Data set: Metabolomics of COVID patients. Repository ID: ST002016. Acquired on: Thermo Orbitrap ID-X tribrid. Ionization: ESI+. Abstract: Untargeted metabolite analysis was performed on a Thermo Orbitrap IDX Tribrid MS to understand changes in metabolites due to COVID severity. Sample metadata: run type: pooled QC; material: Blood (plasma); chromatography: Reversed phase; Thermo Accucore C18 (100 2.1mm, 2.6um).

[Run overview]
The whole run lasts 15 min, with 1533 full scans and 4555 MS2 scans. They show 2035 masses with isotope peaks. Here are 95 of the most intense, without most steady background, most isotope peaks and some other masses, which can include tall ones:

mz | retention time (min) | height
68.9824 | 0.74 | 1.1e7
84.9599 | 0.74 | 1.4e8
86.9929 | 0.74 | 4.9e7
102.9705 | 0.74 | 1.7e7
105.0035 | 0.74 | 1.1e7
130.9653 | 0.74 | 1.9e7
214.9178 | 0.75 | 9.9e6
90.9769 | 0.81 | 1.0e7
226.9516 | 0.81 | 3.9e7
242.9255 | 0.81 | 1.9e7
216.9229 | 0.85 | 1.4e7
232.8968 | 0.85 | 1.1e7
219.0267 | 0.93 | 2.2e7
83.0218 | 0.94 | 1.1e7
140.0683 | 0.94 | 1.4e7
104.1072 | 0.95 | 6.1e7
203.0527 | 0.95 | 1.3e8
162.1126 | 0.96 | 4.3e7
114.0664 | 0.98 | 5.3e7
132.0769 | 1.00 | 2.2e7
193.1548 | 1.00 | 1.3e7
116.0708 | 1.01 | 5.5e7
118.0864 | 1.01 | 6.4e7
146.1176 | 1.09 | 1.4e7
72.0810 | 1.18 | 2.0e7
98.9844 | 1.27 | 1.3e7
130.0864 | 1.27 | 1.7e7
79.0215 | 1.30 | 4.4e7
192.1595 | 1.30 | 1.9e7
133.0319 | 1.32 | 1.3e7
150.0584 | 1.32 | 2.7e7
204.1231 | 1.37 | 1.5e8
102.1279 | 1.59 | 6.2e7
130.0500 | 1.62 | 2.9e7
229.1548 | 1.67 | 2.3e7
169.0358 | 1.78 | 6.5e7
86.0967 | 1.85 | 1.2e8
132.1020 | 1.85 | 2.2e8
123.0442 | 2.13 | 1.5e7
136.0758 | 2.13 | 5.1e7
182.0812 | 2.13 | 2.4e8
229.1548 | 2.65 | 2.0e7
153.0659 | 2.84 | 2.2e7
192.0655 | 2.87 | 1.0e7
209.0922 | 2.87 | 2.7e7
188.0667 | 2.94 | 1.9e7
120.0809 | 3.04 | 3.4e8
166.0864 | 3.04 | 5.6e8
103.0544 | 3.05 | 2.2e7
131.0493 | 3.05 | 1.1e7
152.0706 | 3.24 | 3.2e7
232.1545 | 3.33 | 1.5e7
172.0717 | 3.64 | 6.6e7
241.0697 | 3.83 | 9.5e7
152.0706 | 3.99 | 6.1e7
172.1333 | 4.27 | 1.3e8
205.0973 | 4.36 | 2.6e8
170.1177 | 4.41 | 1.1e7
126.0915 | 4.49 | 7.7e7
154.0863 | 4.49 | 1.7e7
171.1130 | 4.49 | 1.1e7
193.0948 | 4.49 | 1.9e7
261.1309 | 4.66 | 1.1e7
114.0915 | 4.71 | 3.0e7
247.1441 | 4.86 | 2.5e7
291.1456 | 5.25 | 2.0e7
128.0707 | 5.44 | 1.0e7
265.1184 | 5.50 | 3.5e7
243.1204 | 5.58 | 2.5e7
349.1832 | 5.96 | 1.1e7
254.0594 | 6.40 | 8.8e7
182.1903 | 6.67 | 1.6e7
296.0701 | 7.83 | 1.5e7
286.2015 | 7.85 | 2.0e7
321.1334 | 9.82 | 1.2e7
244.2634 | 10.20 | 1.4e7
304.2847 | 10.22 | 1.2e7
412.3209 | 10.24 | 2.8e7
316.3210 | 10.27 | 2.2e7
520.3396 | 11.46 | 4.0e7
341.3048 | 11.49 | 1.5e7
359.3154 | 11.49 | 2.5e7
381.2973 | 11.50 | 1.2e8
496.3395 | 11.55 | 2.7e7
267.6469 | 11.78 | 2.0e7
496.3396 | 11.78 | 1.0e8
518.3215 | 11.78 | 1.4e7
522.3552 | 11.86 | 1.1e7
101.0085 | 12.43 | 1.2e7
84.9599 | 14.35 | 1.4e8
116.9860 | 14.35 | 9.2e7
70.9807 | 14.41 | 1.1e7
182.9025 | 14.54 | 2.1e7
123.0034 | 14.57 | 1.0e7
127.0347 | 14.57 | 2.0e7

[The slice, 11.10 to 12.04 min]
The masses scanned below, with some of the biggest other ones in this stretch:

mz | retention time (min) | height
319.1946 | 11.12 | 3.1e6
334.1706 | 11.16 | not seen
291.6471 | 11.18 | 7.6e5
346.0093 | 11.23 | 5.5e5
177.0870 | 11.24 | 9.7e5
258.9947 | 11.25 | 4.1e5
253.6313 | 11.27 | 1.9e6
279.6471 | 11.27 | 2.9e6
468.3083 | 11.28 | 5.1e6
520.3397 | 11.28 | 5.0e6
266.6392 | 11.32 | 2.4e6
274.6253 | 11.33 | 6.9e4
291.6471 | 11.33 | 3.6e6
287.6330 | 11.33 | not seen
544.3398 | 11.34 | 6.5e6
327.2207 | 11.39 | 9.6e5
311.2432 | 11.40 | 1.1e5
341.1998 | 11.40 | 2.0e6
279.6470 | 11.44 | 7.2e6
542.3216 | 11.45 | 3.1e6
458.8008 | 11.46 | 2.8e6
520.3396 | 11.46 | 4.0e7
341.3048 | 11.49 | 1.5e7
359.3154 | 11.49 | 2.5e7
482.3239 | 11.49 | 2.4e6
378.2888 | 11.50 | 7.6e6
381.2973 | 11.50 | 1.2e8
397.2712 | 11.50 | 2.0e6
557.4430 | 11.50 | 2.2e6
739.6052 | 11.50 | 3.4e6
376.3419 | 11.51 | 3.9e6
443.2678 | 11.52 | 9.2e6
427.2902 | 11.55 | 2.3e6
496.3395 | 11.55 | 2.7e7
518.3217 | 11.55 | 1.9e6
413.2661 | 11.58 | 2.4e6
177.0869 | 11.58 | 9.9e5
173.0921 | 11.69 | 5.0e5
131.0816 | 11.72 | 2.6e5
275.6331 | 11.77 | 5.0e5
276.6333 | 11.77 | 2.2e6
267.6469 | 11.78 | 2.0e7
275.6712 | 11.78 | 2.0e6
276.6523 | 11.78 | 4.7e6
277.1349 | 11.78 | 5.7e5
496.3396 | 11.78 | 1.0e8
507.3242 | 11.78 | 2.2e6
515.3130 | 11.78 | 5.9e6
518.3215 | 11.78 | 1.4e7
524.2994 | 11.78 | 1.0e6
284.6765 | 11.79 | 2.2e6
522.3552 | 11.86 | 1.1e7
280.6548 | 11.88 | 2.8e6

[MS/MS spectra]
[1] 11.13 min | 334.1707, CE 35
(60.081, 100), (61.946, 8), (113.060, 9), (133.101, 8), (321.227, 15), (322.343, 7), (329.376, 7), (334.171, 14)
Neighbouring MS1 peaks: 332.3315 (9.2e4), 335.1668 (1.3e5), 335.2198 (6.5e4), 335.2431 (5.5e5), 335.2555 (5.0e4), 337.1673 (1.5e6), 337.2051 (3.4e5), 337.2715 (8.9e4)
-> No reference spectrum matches. No confident formula. Small ions: 133.101 C10H13+, 113.060 C6H9O2+, 60.081 C3H10N+.

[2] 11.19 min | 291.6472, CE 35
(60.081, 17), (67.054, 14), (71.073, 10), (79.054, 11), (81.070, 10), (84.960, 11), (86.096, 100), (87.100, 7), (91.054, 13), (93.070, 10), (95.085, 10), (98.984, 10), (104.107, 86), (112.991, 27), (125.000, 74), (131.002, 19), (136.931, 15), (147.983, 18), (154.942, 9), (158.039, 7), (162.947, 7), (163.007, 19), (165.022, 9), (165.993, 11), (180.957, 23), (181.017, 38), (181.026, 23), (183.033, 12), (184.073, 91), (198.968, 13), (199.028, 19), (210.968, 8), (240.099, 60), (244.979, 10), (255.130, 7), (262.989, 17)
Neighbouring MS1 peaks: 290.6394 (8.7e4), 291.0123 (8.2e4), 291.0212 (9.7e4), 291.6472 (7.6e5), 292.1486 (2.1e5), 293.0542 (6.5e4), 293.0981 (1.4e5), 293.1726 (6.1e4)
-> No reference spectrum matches. No confident formula. Small ions: 91.054 C7H7+, 86.096 C5H12N+, 81.070 C6H9+, 79.054 C6H7+, 67.054 C5H7+, 60.081 C3H10N+.

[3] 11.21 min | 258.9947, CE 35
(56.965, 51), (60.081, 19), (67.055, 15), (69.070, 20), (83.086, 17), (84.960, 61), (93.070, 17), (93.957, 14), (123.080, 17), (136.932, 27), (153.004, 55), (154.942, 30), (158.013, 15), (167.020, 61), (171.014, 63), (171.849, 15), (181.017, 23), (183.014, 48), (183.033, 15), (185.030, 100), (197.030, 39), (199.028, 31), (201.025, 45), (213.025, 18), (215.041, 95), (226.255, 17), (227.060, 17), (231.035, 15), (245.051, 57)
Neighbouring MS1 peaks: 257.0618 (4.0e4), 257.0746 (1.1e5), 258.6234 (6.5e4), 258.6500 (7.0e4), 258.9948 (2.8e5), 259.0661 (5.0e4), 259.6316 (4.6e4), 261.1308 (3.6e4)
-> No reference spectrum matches. No confident formula.

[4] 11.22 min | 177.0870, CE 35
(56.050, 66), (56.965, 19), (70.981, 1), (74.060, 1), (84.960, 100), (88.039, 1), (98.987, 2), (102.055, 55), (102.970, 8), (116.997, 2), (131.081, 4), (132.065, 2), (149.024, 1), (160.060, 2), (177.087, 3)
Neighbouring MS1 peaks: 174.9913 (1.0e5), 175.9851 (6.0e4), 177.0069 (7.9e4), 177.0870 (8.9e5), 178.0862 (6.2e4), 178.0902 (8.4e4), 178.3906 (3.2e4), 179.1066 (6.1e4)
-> The ion is C6H13N2O4+. Confidence 1.00. Class: Carboxylic acids and derivatives.
Peaks:
m/z 177.087 precursor
m/z 102.055 C4H8NO2+ (loss of C2H5NO2)
m/z 56.050 C3H6N+

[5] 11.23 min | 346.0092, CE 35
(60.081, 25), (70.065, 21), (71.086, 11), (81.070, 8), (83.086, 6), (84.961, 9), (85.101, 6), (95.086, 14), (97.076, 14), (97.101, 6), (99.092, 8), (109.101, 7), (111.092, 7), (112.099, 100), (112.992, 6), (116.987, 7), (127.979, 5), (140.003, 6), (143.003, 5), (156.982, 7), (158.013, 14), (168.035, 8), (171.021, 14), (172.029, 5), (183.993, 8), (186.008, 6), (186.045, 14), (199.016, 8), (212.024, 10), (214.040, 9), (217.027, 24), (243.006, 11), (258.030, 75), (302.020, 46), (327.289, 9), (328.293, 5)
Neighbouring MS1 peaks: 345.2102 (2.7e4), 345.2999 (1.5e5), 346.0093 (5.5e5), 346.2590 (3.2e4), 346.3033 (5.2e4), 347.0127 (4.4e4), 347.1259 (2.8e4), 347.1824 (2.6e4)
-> Likely iron adduct ion: FeC10H14N2O8+. Confidence 0.83.

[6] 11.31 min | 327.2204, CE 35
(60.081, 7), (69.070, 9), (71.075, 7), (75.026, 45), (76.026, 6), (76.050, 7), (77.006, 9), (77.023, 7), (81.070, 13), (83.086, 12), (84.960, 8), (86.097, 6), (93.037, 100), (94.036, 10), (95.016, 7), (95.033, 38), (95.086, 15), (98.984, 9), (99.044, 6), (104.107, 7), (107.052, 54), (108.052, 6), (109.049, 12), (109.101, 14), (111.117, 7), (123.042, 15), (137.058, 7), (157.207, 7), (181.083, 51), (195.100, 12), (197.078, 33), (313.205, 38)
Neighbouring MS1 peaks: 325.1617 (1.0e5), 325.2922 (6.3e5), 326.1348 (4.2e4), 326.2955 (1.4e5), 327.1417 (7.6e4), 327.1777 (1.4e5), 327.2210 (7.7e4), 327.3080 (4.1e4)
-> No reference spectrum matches. No confident formula. Small ions: 111.117 C8H15+, 109.101 C8H13+, 109.049 C3H9O4+, 104.107 C5H14NO+, 99.044 C5H7O2+, 95.086 C7H11+, 86.097 C5H12N+, 83.086 C6H11+, 81.070 C6H9+, 77.023 C2H5O3+, 69.070 C5H9+, 60.081 C3H10N+. The spectrum may be mixed.

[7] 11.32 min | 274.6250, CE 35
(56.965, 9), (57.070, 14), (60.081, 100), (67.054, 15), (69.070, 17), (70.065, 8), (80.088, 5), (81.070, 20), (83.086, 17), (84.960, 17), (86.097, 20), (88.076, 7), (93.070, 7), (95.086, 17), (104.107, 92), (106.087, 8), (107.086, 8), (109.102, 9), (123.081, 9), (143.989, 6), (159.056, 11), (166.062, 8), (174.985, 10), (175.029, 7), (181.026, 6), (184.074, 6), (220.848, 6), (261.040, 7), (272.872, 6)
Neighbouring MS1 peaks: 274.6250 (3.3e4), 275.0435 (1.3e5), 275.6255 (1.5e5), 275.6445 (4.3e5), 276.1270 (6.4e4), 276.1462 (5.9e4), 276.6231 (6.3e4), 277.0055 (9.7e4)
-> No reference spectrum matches. No confident formula. Small ions: 70.065 C4H8N+, 69.070 C5H9+, 67.054 C5H7+, 60.081 C3H10N+, 57.070 C4H9+. The spectrum may be mixed.

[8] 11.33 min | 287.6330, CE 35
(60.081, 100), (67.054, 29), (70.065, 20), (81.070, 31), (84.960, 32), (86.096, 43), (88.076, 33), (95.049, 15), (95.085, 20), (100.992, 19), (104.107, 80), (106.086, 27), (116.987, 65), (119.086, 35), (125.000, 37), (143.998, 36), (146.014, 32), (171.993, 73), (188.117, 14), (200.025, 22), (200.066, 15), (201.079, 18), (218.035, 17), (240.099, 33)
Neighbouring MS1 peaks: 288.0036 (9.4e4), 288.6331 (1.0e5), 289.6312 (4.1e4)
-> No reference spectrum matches. No confident formula. Small ions: 86.096 C5H12N+, 81.070 C6H9+, 70.065 C4H8N+, 67.054 C5H7+, 60.081 C3H10N+. Possible markers: 86.096 (leucine or isoleucine immonium), 70.065 (proline immonium).

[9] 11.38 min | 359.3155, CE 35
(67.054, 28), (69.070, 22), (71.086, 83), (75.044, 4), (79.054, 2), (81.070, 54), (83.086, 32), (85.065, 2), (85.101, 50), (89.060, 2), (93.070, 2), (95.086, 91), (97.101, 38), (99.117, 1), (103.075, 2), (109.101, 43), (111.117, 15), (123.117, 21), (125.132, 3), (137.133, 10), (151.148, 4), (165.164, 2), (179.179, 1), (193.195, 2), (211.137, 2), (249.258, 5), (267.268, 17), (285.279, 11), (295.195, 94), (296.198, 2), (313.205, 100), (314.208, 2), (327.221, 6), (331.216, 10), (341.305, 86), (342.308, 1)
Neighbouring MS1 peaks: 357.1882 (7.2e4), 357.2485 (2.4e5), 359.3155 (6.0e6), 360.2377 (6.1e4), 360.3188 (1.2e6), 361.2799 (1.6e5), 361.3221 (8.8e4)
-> Probably MG 18:0, C21H42O4, as [M+H]+. Confidence 0.74.
Peaks:
m/z 341.305 C21H41O3+ (loss of H2O)
m/z 285.279 C18H37O2+ (loss of C3H6O2)
m/z 267.268 C18H35O+ (loss of C3H8O3)
m/z 249.258 C18H33+
m/z 137.133 C10H17+
m/z 123.117 C9H15+
m/z 111.117 C8H15+
m/z 109.101 C8H13+
m/z 97.101 C7H13+
m/z 95.086 C7H11+
m/z 85.101 C6H13+
m/z 83.086 C6H11+
m/z 81.070 C6H9+
m/z 75.044 C3H7O2+
m/z 71.086 C5H11+
m/z 69.070 C5H9+
m/z 67.054 C5H7+

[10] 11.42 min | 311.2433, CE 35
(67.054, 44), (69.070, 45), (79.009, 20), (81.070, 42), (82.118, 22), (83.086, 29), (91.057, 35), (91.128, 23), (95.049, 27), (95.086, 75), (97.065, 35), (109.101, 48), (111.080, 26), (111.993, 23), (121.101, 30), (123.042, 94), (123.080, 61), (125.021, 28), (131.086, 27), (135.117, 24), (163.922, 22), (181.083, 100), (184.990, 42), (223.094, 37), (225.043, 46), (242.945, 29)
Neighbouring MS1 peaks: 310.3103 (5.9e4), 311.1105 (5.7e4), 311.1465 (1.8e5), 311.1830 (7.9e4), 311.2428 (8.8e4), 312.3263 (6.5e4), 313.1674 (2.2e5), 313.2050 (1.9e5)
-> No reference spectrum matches. No confident formula. Small ions: 111.080 C7H11O+, 109.101 C8H13+, 97.065 C6H9O+, 95.086 C7H11+, 95.049 C6H7O+, 83.086 C6H11+, 81.070 C6H9+, 69.070 C5H9+, 67.054 C5H7+. The spectrum may be mixed.

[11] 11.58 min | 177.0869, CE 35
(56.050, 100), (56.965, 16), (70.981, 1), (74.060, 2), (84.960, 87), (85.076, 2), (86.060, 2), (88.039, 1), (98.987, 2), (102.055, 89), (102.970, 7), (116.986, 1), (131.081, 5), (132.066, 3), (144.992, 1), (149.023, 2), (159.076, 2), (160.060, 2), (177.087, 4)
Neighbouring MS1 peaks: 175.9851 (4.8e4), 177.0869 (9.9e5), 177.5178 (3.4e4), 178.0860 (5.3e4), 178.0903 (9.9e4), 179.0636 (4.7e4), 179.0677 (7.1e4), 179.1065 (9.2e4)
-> Likely Ethylenediaminediacetic acid, O=C(O)CNCCNCC(=O)O (C6H12N2O4, [M+H]+). Confidence 0.73. Class: Carboxylic acids and derivatives.
Structure candidates for C6H12N2O4 [M+H]+, most likely first:
Ethylenediaminediacetic acid, O=C(O)CNCCNCC(=O)O: 0.73
2-amino-4-(2-aminoacetyl)oxybutanoic acid, NCC(=O)OCCC(N)C(=O)O: 0.07
not listed: 0.20
Peaks:
m/z 177.087 precursor
m/z 131.081 C5H11N2O2+ (loss of CH2O2)
m/z 102.055 C4H8NO2+ from *CCNCC(=O)O
m/z 56.050 C3H6N+

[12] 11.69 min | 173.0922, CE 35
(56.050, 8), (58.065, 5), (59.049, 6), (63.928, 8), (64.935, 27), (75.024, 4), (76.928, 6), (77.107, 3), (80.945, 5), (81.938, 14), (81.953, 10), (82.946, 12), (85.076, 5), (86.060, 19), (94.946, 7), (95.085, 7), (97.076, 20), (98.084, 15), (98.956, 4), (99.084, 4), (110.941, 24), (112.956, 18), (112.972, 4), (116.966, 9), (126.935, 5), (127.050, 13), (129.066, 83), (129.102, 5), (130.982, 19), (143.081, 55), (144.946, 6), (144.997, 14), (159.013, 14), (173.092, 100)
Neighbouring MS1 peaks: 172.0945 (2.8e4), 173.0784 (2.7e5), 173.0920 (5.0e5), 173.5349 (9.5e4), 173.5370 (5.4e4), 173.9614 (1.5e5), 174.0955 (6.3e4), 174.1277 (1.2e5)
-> The ion is C7H13N2O3+. A better scan would help confirm this. Confidence 0.96.
Peaks:
m/z 173.092 precursor
m/z 143.081 C6H11N2O2+ (loss of CH2O)
m/z 129.102 C6H13N2O+ (loss of CO2)
m/z 129.066 C5H9N2O2+ (loss of C2H4O)
m/z 127.050 C5H7N2O2+ (loss of C2H6O)
m/z 97.076 C5H9N2+ (loss of C2H4O3)
m/z 86.060 C4H8NO+ (loss of C3H5NO2)
m/z 85.076 C4H9N2+ (loss of C3H4O3)
m/z 59.049 C3H7O+
m/z 58.065 C3H8N+
m/z 56.050 C3H6N+

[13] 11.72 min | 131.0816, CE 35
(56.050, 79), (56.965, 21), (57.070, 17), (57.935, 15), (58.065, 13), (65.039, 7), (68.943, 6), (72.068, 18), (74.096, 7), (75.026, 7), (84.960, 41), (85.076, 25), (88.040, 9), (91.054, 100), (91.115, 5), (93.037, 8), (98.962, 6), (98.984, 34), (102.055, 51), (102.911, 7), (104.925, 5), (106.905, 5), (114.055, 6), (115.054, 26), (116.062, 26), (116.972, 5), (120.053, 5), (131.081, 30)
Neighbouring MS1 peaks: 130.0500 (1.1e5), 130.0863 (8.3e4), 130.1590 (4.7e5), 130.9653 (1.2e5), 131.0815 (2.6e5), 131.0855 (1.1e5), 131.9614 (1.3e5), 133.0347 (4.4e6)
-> Ion C5H11N2O2+, likely [M+H]+ of C5H10N2O2; structure open.

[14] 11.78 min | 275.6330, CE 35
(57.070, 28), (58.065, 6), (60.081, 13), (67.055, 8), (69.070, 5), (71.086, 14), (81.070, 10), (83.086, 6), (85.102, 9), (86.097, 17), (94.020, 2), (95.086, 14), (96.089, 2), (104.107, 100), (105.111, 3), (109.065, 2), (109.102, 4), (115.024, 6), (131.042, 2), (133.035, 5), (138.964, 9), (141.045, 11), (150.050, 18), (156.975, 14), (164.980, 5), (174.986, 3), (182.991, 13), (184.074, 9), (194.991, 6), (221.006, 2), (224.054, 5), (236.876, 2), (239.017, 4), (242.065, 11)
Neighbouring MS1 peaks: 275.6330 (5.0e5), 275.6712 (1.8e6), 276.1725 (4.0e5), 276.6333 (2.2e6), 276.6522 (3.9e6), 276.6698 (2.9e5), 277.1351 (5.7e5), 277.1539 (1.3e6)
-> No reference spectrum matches. No confident formula. Small ions: 71.086 C5H11+, 67.055 C5H7+, 60.081 C3H10N+, 58.065 C3H8N+, 57.070 C4H9+. The spectrum may be mixed.

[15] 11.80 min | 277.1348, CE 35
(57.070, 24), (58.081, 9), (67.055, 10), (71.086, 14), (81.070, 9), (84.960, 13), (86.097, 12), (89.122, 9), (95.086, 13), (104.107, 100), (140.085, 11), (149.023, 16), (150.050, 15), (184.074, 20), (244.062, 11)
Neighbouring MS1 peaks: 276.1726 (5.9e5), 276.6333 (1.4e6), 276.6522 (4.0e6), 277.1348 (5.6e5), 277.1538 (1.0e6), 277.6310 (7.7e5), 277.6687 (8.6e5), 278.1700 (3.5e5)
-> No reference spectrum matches. No confident formula. Small ions: 104.107 C5H14NO+, 95.086 C7H11+, 86.097 C5H12N+, 81.070 C6H9+, 71.086 C5H11+, 67.055 C5H7+, 57.070 C4H9+. Possible markers: 104.107 (choline). The spectrum may be mixed.

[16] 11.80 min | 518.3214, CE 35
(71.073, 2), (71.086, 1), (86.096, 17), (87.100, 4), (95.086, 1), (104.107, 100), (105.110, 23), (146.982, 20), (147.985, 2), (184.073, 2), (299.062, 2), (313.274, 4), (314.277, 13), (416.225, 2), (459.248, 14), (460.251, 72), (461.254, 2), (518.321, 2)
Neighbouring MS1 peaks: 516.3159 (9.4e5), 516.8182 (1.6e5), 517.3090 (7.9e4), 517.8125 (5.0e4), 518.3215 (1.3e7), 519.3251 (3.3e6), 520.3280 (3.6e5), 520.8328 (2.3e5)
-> Probably LPC 16:0, C24H50NO7P, as [M+Na]+. Confidence 0.88.
Peaks:
m/z 518.321 precursor
m/z 459.248 C21H41NaO7P+ (loss of C3H9N)
m/z 313.274 C19H37O3+
m/z 146.982 C2H5NaO4P+
m/z 104.107 C5H14NO+
m/z 86.096 C5H12N+

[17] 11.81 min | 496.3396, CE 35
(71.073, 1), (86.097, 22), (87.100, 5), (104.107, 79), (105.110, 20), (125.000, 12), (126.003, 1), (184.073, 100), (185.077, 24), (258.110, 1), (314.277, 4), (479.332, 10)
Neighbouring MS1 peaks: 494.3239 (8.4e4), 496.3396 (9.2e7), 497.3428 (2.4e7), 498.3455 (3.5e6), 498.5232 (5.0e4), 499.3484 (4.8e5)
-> Elutes with scan 16, and together they fit one molecule, C24H50NO7P, as [M+Na]+ there and [M+H]+ here. Fragments are those of a lysophosphatidylcholine. Mass fits LPC 16:0, C24H50NO7P, as [M+H]+. Branching and the place of the chain on the backbone are not determined.
Peaks:
m/z 184.073 C5H15NO4P+
m/z 125.000 C2H6O4P+
m/z 104.107 C5H14NO+
m/z 86.097 C5H12N+

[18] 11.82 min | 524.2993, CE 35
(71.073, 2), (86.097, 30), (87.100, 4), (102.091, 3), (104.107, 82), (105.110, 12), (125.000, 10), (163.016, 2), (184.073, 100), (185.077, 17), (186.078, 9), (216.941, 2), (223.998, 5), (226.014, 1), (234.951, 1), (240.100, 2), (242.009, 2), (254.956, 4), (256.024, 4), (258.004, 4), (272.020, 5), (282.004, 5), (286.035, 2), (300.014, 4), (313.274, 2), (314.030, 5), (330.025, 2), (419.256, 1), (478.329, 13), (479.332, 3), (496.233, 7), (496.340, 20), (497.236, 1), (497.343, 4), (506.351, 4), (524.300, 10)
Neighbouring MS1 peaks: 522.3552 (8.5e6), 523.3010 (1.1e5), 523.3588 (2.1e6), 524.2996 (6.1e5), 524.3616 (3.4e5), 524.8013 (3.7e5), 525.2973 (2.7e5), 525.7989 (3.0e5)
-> Tentatively the lipid PC 16:1;O (C24H46NO9P, [M+H]+). Confidence 0.71. The spectrum may be mixed.
Peaks:
m/z 524.300 precursor
m/z 184.073 C5H15NO4P+
m/z 125.000 C2H6O4P+
m/z 104.107 C5H14NO+
m/z 86.097 C5H12N+

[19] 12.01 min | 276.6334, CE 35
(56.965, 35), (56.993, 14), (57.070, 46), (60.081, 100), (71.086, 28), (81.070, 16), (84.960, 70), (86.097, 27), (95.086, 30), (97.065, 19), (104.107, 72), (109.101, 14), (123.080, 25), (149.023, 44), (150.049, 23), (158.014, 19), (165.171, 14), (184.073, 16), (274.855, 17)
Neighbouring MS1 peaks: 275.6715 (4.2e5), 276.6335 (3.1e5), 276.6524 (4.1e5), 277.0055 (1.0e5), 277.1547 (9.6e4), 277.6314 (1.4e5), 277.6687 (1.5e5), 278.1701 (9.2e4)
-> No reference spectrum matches. No confident formula. Small ions: 71.086 C5H11+, 60.081 C3H10N+, 57.070 C4H9+. The spectrum may be mixed.

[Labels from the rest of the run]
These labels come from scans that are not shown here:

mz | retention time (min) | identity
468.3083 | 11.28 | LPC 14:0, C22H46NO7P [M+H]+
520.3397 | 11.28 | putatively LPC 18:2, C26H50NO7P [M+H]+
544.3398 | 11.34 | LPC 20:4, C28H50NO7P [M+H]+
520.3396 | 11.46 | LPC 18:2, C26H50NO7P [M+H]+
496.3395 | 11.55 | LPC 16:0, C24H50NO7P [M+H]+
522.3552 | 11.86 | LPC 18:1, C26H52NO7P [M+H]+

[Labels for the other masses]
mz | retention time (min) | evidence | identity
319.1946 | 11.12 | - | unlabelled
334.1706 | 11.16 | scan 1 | unlabelled
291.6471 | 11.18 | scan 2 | unlabelled
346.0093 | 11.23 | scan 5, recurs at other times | probably an iron adduct ion (perhaps background, or a peak's tail)
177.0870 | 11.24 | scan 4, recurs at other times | C6H13N2O4+ (perhaps background, or a peak's tail)
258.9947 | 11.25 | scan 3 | unlabelled
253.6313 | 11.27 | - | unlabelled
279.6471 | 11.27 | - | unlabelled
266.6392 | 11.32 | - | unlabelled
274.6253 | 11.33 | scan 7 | unlabelled
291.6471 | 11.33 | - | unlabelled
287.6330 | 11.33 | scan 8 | unlabelled
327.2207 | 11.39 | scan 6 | unlabelled
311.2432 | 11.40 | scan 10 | unlabelled
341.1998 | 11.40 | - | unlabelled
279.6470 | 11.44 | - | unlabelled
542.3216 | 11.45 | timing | probably [M+Na]+ of the molecule that gives 520.3396 (LPC 18:2)
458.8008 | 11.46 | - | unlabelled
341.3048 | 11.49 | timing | probably [M+H-H2O]+ of the molecule that gives 359.3154 (likely MG 18:0)
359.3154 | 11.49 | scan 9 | likely MG 18:0, C21H42O4 [M+H]+
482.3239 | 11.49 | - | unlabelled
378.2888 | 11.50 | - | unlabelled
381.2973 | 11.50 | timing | probably [M+Na]+ of the molecule that gives 359.3154 (likely MG 18:0)
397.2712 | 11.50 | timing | probably [M+K]+ of the molecule that gives 359.3154 (likely MG 18:0)
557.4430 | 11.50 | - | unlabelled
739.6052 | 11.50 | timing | probably [2M+Na]+ of the molecule that gives 359.3154 (likely MG 18:0)
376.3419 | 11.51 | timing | probably [M+NH4]+ of the molecule that gives 359.3154 (likely MG 18:0)
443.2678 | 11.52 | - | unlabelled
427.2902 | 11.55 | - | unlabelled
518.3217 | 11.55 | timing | probably [M+Na]+ of the molecule that gives 496.3395 (LPC 16:0)
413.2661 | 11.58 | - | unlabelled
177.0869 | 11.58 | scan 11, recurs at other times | likely Ethylenediaminediacetic acid, C6H12N2O4 [M+H]+ (perhaps background, or a peak's tail)
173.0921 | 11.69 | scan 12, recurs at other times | probably C7H13N2O3+ (perhaps background, or a peak's tail)
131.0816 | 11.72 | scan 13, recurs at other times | probably C5H10N2O2 [M+H]+ (perhaps background, or a peak's tail)
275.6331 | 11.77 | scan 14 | unlabelled
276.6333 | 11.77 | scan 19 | unlabelled
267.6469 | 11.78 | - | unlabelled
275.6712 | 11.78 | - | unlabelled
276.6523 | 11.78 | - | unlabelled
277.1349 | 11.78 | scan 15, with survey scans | probably an isotope peak of 276.6333
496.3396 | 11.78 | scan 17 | LPC 16:0, C24H50NO7P [M+H]+
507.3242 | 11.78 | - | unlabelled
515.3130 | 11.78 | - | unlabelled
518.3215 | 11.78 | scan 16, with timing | probably [M+Na]+ of the molecule that gives 496.3396 (LPC 16:0)
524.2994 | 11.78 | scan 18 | tentatively PC 16:1;O, C24H46NO9P [M+H]+ (the spectrum may be mixed)
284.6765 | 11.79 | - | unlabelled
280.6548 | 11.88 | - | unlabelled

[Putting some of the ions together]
- At 11.46 min, 2 masses probably come from one molecule, LPC 18:2 (C26H50NO7P): 520.3396 [M+H]+ and 542.3216 [M+Na]+.
- At 11.49 min, 6 masses probably come from one molecule, likely MG 18:0 (C21H42O4): 359.3154 [M+H]+, 381.2973 [M+Na]+, 376.3419 [M+NH4]+, 397.2712 [M+K]+, 341.3048 [M+H-H2O]+ and 739.6052 [2M+Na]+.
- At 11.55 min, 2 masses probably come from one molecule, LPC 16:0 (C24H50NO7P): 496.3395 [M+H]+ and 518.3217 [M+Na]+.
- At 11.78 min, 2 masses probably come from one molecule, LPC 16:0 (C24H50NO7P): 496.3396 [M+H]+ and 518.3215 [M+Na]+.